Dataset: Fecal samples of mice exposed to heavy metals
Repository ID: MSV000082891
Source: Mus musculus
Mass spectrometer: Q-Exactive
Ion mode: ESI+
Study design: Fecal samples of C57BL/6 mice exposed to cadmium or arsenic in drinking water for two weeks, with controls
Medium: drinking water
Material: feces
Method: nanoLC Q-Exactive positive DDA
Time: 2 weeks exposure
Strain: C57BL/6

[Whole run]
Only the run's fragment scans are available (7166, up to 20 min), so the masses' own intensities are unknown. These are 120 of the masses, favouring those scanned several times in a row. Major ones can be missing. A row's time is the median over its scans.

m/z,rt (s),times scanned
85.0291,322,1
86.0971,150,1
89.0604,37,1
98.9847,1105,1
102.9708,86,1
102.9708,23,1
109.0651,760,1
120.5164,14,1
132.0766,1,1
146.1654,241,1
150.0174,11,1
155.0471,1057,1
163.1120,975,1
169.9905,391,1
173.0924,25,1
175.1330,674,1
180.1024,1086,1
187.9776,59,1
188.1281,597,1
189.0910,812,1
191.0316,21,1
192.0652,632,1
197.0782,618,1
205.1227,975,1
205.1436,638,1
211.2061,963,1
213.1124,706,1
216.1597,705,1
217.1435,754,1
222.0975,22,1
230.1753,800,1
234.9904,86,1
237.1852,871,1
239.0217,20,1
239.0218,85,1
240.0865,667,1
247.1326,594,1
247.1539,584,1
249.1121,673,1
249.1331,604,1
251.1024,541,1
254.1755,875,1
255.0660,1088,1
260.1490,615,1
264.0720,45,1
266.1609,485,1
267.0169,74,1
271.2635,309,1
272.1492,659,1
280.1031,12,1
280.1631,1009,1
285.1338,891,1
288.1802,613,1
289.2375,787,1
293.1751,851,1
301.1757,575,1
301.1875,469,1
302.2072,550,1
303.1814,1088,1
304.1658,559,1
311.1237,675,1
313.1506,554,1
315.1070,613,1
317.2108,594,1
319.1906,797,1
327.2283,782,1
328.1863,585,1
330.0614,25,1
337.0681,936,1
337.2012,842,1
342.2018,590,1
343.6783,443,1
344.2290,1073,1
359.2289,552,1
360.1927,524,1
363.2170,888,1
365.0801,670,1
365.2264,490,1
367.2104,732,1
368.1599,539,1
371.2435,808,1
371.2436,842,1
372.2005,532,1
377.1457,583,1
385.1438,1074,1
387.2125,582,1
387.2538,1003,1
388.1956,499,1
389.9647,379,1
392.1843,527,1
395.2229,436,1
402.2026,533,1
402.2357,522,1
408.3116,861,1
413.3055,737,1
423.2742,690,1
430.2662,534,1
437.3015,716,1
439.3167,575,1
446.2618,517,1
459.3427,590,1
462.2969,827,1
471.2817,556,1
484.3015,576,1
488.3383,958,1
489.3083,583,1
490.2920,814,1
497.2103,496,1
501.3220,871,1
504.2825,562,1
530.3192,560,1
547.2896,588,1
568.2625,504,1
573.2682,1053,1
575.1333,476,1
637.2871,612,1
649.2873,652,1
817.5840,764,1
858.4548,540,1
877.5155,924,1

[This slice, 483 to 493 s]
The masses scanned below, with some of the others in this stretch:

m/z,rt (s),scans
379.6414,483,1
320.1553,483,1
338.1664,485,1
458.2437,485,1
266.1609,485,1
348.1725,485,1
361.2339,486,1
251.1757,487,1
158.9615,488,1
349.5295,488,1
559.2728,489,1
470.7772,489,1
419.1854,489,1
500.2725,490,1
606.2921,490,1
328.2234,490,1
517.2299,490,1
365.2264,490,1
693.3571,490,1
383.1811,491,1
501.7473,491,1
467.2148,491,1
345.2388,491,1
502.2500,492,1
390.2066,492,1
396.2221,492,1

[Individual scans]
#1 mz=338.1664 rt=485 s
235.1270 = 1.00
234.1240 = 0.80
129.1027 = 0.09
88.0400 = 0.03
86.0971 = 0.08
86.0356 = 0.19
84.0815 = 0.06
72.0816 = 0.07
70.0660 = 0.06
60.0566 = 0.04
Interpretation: Low-mass fragments fit 86.0971 C5H12N+, 84.0815 C5H10N+, 72.0816 C4H10N+, 70.0660 C4H8N+.

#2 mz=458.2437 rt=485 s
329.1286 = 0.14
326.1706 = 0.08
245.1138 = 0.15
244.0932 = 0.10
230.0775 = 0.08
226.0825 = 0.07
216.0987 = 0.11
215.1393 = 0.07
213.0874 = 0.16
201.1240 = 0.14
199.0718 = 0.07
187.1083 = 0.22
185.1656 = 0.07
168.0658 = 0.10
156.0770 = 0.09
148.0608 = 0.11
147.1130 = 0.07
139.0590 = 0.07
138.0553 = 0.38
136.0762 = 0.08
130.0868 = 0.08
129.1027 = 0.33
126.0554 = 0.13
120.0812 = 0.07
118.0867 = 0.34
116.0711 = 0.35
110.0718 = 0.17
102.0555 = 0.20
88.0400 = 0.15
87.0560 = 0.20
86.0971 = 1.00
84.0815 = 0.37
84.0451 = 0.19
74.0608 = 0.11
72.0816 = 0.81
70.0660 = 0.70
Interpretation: Ranked ion formulas (unconfirmed): C20H36N5O5S+ 0.15. Low-mass fragments fit 156.0770 C6H10N3O2+, 147.1130 C6H15N2O2+, 120.0812 C8H10N+, 118.0867 C5H12NO2+, 116.0711 C5H10NO2+, 110.0718 C5H8N3+, 102.0555 C4H8NO2+, 88.0400 C3H6NO2+, 87.0560 C3H7N2O+, 86.0971 C5H12N+, 84.0815 C5H10N+, 84.0451 C4H6NO+, 74.0608 C3H8NO+, 72.0816 C4H10N+, 70.0660 C4H8N+.

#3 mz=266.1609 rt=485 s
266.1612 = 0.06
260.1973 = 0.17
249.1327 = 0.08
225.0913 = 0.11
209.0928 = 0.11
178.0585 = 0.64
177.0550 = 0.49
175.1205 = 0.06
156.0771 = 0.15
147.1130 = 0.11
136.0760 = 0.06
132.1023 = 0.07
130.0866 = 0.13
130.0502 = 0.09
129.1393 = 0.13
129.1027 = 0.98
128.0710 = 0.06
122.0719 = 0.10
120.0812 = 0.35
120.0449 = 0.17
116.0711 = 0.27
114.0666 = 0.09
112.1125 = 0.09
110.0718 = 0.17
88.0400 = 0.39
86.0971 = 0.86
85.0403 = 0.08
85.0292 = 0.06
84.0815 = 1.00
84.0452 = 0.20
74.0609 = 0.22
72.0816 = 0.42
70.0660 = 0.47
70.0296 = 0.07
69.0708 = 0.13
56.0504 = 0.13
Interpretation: Ranked ion formulas (unconfirmed): C12H20N5O2+ 0.76. Assuming C12H20N5O2+: fragments: 175.1205 C6H15N4O2+, 156.0771 C6H10N3O2+, 147.1130 C6H15N2O2+, 136.0760 C8H10NO+, 132.1023 C6H14NO2+, 130.0866 C6H12NO2+, 129.1393 C7H17N2+, 129.1027 C6H13N2O+, 128.0710 C6H10NO2+, 122.0719 C6H8N3+, 120.0812 C8H10N+, 120.0449 C7H6NO+, 116.0711 C5H10NO2+, 114.0666 C4H8N3O+, 112.1125 C7H14N+, 110.0718 C5H8N3+, 88.0400 C3H6NO2+, 86.0971 C5H12N+, 85.0403 C3H5N2O+, 85.0292 C4H5O2+, 84.0815 C5H10N+, 84.0452 C4H6NO+, 74.0609 C3H8NO+, 72.0816 C4H10N+, 70.0660 C4H8N+, 70.0296 C3H4NO+, 69.0708 C5H9+, 56.0504 C3H6N+.

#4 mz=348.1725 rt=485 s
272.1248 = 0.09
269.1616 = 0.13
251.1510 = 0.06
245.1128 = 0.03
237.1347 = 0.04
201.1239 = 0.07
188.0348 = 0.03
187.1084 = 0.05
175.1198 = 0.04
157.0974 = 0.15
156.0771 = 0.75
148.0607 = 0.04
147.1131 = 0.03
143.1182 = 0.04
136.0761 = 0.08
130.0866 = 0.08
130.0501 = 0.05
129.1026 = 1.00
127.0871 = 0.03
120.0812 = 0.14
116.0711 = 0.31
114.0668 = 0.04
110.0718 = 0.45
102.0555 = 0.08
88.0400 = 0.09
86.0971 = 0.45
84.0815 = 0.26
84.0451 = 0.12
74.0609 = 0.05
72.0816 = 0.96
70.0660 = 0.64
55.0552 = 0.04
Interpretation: Low-mass fragments fit 156.0771 C6H10N3O2+, 120.0812 C8H10N+, 116.0711 C5H10NO2+, 110.0718 C5H8N3+, 102.0555 C4H8NO2+, 88.0400 C3H6NO2+, 86.0971 C5H12N+, 84.0815 C5H10N+, 84.0451 C4H6NO+, 74.0609 C3H8NO+, 72.0816 C4H10N+, 70.0660 C4H8N+.

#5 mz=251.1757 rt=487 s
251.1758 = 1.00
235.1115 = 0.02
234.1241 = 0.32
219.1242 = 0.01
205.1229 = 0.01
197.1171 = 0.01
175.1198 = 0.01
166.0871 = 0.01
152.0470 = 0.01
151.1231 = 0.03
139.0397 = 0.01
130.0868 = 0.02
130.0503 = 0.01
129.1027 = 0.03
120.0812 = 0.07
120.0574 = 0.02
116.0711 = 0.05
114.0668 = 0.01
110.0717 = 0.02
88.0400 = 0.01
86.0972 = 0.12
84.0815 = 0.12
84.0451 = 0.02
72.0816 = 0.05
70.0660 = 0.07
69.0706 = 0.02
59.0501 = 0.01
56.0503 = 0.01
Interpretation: Tentative composition C14H23N2O2+.
Peak formulas, by exact mass:
  251.1758 = precursor
  151.1231 = C9H15N2+ (loss of C5H8O2)
  130.0868 = C6H12NO2+ (loss of C8H11N)
  129.1027 = C6H13N2O+ (loss of C8H10O)
  120.0812 = C8H10N+ (loss of C6H13NO2)
  116.0711 = C5H10NO2+ (loss of C9H13N)
  88.0400 = C3H6NO2+ (loss of C11H17N)
  86.0972 = C5H12N+ (loss of C9H11NO2)
  84.0815 = C5H10N+ (loss of C9H13NO2)
  84.0451 = C4H6NO+ (loss of C10H17NO)
  72.0816 = C4H10N+ (loss of C10H13NO2)
  70.0660 = C4H8N+ (loss of C10H15NO2)
  69.0706 = C5H9+ (loss of C9H14N2O2)
  59.0501 = C3H7O+ (loss of C11H16N2O)

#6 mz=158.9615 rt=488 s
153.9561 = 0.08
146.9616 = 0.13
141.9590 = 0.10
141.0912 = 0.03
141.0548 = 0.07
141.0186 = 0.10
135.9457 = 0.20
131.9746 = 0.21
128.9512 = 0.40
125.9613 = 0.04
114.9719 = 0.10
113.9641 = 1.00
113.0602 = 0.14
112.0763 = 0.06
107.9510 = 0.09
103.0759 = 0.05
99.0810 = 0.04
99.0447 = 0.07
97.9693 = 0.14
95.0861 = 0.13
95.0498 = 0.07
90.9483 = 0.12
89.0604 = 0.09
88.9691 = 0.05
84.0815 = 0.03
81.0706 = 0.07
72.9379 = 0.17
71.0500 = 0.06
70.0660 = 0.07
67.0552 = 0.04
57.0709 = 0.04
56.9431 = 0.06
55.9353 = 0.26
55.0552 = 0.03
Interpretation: Reads as salt cluster ion.

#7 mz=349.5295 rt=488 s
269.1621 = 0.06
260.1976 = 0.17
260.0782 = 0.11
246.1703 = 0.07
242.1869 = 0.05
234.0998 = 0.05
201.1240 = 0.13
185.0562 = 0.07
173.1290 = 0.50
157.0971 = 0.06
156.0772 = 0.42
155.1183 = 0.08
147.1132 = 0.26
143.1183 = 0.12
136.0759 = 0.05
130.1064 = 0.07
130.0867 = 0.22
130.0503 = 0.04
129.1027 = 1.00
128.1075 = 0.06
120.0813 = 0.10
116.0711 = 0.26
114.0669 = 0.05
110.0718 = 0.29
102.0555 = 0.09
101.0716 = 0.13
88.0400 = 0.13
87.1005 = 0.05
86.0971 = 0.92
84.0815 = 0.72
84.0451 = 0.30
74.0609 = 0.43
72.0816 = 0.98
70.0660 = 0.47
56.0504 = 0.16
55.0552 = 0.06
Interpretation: Low-mass fragments fit 147.1132 C6H15N2O2+, 120.0813 C8H10N+, 116.0711 C5H10NO2+, 110.0718 C5H8N3+, 102.0555 C4H8NO2+, 101.0716 C4H9N2O+, 88.0400 C3H6NO2+, 86.0971 C5H12N+, 84.0815 C5H10N+, 84.0451 C4H6NO+, 74.0609 C3H8NO+, 72.0816 C4H10N+, 70.0660 C4H8N+, 56.0504 C3H6N+, 55.0552 C4H7+.

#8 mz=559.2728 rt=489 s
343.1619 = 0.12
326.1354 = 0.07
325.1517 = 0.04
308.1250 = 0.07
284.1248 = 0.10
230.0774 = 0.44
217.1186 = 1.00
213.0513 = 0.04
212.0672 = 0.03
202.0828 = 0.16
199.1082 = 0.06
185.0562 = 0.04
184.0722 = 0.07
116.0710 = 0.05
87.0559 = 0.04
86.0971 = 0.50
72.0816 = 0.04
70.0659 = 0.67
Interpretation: Likely formula C23H38N6O10 ([M+H]+, ion C23H39N6O10+). Class: Polypeptides.
Peak formulas, by exact mass:
  326.1354 = C14H20N3O6+
  308.1250 = C14H18N3O5+
  284.1248 = C12H18N3O5+
  230.0774 = C8H12N3O5+
  217.1186 = C9H17N2O4+
  202.0828 = C7H12N3O4+
  199.1082 = C9H15N2O3+
  185.0562 = C7H9N2O4+
  116.0710 = C5H10NO2+
  87.0559 = C3H7N2O+
  86.0971 = C5H12N+
  72.0816 = C4H10N+
  70.0659 = C4H8N+

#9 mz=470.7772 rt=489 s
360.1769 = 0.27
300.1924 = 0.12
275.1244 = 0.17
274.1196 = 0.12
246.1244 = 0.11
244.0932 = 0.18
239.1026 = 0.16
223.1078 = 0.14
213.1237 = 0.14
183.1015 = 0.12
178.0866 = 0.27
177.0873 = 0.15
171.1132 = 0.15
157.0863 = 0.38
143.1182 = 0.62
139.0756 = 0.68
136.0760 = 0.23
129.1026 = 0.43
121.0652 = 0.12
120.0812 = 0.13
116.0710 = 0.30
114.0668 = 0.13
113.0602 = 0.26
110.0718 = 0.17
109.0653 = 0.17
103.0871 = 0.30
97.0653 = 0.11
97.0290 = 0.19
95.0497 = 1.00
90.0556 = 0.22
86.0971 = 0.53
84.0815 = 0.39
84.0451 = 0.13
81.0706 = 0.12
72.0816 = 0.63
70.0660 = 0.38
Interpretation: Low-mass fragments fit 120.0812 C8H10N+, 116.0710 C5H10NO2+, 114.0668 C4H8N3O+, 113.0602 C6H9O2+, 110.0718 C5H8N3+, 109.0653 C7H9O+, 103.0871 C4H11N2O+, 97.0653 C6H9O+, 97.0290 C5H5O2+, 95.0497 C6H7O+, 90.0556 C3H8NO2+, 86.0971 C5H12N+, 84.0815 C5H10N+, 84.0451 C4H6NO+, 81.0706 C6H9+, 72.0816 C4H10N+, 70.0660 C4H8N+.

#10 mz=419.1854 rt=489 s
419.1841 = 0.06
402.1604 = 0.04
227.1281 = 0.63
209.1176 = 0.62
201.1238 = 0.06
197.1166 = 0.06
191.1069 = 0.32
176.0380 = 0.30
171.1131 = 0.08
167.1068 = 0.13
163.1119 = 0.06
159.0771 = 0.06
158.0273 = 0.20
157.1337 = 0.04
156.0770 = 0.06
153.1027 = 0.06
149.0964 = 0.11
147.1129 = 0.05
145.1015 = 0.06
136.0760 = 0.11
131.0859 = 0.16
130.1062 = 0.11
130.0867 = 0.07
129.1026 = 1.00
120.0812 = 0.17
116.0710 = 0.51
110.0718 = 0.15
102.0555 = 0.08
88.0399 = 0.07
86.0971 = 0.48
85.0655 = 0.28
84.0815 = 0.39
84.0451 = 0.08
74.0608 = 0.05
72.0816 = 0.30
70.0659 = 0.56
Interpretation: Ranked ion formulas (unconfirmed): C18H31N2O7S+ 0.57. Assuming C18H31N2O7S+: peaks explained: 402.1604 C18H28NO7S+, 227.1281 C12H19O4+, 209.1176 C12H17O3+, 201.1238 C9H17N2O3+, 191.1069 C12H15O2+, 176.0380 C6H10NO3S+, 171.1131 C8H15N2O2+, 167.1068 C10H15O2+, 163.1119 C11H15O+, 159.0771 C6H11N2O3+, 158.0273 C6H8NO2S+, 157.1337 C8H17N2O+, 153.1027 C8H13N2O+, 149.0964 C10H13O+, 147.1129 C6H15N2O2+, 145.1015 C11H13+, 136.0760 C8H10NO+, 131.0859 C10H11+, 130.0867 C6H12NO2+, 129.1026 C6H13N2O+, 120.0812 C8H10N+, 116.0710 C5H10NO2+, 102.0555 C4H8NO2+, 88.0399 C3H6NO2+, 86.0971 C5H12N+, 85.0655 C5H9O+, 84.0815 C5H10N+, 84.0451 C4H6NO+, 74.0608 C3H8NO+, 72.0816 C4H10N+, 70.0659 C4H8N+.

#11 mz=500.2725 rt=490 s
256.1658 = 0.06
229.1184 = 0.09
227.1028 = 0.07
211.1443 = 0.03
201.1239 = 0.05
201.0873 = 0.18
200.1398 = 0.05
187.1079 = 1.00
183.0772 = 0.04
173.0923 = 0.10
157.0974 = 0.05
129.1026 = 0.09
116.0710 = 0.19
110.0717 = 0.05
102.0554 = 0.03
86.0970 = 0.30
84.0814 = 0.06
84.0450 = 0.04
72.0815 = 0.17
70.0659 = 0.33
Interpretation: Tentative composition C22H38N5O8+. This spectrum alone may not be enough to confirm it.
Peak formulas, by exact mass:
  256.1658 = C12H22N3O3+
  227.1028 = C10H15N2O4+
  201.1239 = C9H17N2O3+
  201.0873 = C8H13N2O4+
  200.1398 = C9H18N3O2+
  187.1079 = C8H15N2O3+
  183.0772 = C8H11N2O3+
  173.0923 = C7H13N2O3+
  157.0974 = C7H13N2O2+
  129.1026 = C6H13N2O+
  116.0710 = C5H10NO2+
  110.0717 = C5H8N3+
  86.0970 = C5H12N+
  84.0814 = C5H10N+
  84.0450 = C4H6NO+
  72.0815 = C4H10N+
  70.0659 = C4H8N+

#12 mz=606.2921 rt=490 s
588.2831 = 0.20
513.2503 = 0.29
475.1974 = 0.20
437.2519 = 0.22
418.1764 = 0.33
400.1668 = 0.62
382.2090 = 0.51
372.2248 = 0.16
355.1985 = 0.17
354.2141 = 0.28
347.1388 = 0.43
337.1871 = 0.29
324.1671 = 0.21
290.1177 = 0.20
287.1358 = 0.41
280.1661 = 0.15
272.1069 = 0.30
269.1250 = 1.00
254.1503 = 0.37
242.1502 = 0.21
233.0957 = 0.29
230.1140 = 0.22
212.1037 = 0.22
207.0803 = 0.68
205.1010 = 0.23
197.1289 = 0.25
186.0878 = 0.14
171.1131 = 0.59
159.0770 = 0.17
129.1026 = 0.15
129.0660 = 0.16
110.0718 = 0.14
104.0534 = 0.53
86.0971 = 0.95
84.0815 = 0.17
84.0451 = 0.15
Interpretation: Likely formula C24H43N7O9S ([M+H]+, ion C24H44N7O9S+).
Peak formulas, by exact mass:
  588.2831 = C24H42N7O8S+ (loss of H2O)
  513.2503 = C22H37N6O6S+ (loss of C2H7NO3)
  475.1974 = C18H31N6O7S+ (loss of C6H13NO2)
  418.1764 = C16H28N5O6S+ (loss of C8H16N2O3)
  280.1661 = C14H22N3O3+
  254.1503 = C12H20N3O3+
  242.1502 = C11H20N3O3+
  230.1140 = C9H16N3O4+
  212.1037 = C9H14N3O3+
  205.1010 = C8H17N2O2S+
  197.1289 = C10H17N2O2+
  186.0878 = C7H12N3O3+
  171.1131 = C8H15N2O2+
  159.0770 = C6H11N2O3+
  129.1026 = C6H13N2O+
  129.0660 = C5H9N2O2+
  110.0718 = C5H8N3+
  104.0534 = C4H10NS+
  86.0971 = C5H12N+
  84.0815 = C5H10N+
  84.0451 = C4H6NO+

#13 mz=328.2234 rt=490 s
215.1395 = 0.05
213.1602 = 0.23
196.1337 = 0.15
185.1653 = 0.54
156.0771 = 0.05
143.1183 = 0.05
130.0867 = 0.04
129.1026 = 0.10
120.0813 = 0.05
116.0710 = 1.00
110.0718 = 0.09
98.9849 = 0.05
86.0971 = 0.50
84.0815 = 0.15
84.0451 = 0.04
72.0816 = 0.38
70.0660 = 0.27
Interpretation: Likely formula C16H29N3O4 ([M+H]+, ion C16H30N3O4+). Class: Carboxylic acids and derivatives.
Peak formulas, by exact mass:
  215.1395 = C10H19N2O3+ (loss of C6H11NO)
  213.1602 = C11H21N2O2+ (loss of C5H9NO2)
  196.1337 = C11H18NO2+ (loss of C5H12N2O2)
  185.1653 = C10H21N2O+ (loss of C6H9NO3)
  156.0771 = C6H10N3O2+ (loss of C10H20O2)
  143.1183 = C7H15N2O+ (loss of C9H15NO3)
  129.1026 = C6H13N2O+ (loss of C10H17NO3)
  120.0813 = C8H10N+
  116.0710 = C5H10NO2+
  110.0718 = C5H8N3+
  86.0971 = C5H12N+
  84.0815 = C5H10N+
  84.0451 = C4H6NO+
  72.0816 = C4H10N+
  70.0660 = C4H8N+
Chance of each structure for C16H29N3O4 [M+H]+:
  Ile-Val-Pro, CCC(C)C(N)C(=O)NC(C(=O)N1CCCC1C(=O)O)C(C)C 0.10
  Val-Ile-Pro, CCC(C)C(NC(=O)C(N)C(C)C)C(=O)N1CCCC1C(=O)O 0.08
  Leu-Val-Pro, CC(C)CC(N)C(=O)NC(C(=O)N1CCCC1C(=O)O)C(C)C 0.06
  Val-Leu-Pro, CC(C)CC(NC(=O)C(N)C(C)C)C(=O)N1CCCC1C(=O)O 0.04
  other 0.72

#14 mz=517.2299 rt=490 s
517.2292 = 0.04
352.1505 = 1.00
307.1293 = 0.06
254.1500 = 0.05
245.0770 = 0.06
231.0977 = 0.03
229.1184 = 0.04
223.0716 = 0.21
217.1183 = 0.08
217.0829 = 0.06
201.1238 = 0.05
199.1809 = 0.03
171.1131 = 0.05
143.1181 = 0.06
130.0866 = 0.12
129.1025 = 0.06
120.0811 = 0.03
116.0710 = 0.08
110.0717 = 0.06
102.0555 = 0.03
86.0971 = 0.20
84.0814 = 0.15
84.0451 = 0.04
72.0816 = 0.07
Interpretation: Low-mass fragments fit 116.0710 C5H10NO2+, 110.0717 C5H8N3+, 86.0971 C5H12N+, 84.0814 C5H10N+, 72.0816 C4H10N+.

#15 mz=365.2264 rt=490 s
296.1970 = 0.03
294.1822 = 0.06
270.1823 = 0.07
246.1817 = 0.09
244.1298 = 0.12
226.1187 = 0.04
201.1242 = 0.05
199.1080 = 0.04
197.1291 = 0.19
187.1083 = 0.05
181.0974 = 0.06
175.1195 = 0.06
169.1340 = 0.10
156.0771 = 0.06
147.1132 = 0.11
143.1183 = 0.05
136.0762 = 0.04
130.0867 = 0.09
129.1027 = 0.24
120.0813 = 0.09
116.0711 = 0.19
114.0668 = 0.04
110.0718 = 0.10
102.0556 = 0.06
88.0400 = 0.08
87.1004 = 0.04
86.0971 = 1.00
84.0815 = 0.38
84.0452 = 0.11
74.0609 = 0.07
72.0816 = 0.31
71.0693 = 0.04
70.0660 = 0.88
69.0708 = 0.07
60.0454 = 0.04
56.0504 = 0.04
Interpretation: Ranked ion formulas (unconfirmed): C20H33N2O2S+ 0.31. Low-mass fragments fit 156.0771 C6H10N3O2+, 147.1132 C6H15N2O2+, 120.0813 C8H10N+, 116.0711 C5H10NO2+, 110.0718 C5H8N3+, 102.0556 C4H8NO2+, 88.0400 C3H6NO2+, 86.0971 C5H12N+, 84.0815 C5H10N+, 84.0452 C4H6NO+, 74.0609 C3H8NO+, 72.0816 C4H10N+, 70.0660 C4H8N+, 69.0708 C5H9+.

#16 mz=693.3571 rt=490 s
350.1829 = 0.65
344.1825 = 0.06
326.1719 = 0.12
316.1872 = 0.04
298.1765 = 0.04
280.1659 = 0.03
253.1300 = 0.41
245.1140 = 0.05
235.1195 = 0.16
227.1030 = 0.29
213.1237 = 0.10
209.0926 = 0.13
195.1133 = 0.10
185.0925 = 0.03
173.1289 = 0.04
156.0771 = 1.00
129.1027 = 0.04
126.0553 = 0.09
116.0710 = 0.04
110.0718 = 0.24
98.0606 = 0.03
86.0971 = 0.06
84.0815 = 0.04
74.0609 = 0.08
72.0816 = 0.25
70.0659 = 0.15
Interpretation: Tentative composition C31H49N8O10+.
Peak formulas, by exact mass:
  344.1825 = C15H26N3O6+
  326.1719 = C15H24N3O5+
  298.1765 = C14H24N3O4+
  245.1140 = C10H17N2O5+
  227.1030 = C10H15N2O4+
  213.1237 = C10H17N2O3+
  209.0926 = C10H13N2O3+
  195.1133 = C10H15N2O2+
  156.0771 = C6H10N3O2+
  126.0553 = C6H8NO2+
  110.0718 = C5H8N3+
  86.0971 = C5H12N+
  84.0815 = C5H10N+
  74.0609 = C3H8NO+
  72.0816 = C4H10N+
  70.0659 = C4H8N+

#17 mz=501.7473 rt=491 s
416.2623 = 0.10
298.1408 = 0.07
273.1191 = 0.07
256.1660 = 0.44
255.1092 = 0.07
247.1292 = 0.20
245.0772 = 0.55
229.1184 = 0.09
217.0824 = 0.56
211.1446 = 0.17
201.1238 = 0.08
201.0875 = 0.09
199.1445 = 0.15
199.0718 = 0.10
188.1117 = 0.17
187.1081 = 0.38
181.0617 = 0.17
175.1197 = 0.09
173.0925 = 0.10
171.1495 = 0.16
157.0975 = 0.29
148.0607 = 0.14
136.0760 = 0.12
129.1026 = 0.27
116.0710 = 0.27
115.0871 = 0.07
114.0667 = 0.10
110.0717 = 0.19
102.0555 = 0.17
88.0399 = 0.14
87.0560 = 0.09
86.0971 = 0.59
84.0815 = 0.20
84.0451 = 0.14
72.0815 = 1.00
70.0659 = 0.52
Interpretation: Low-mass fragments fit 173.0925 C7H13N2O3+, 116.0710 C5H10NO2+, 115.0871 C5H11N2O+, 114.0667 C4H8N3O+, 110.0717 C5H8N3+, 102.0555 C4H8NO2+, 88.0399 C3H6NO2+, 87.0560 C3H7N2O+, 86.0971 C5H12N+, 84.0815 C5H10N+, 84.0451 C4H6NO+, 72.0815 C4H10N+, 70.0659 C4H8N+.

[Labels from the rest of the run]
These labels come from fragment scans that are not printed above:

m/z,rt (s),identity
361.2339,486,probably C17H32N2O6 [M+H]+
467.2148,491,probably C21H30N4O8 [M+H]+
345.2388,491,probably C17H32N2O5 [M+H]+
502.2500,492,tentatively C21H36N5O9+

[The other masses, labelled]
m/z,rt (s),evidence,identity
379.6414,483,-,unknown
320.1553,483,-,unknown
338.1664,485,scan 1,unknown
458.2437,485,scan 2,unknown
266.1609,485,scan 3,unknown
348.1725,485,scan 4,unknown
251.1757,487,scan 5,tentatively C14H23N2O2+
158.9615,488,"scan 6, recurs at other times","probably a salt cluster ion (perhaps background, or a peak's tail)"
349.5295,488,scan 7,unknown
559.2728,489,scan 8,probably C23H38N6O10 [M+H]+
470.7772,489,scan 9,unknown
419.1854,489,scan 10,unknown
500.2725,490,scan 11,tentatively C22H38N5O8+
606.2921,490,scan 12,probably C24H43N7O9S [M+H]+
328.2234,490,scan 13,probably C16H29N3O4 [M+H]+
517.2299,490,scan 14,unknown
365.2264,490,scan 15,unknown
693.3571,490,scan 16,tentatively C31H49N8O10+
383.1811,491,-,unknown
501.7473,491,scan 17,unknown
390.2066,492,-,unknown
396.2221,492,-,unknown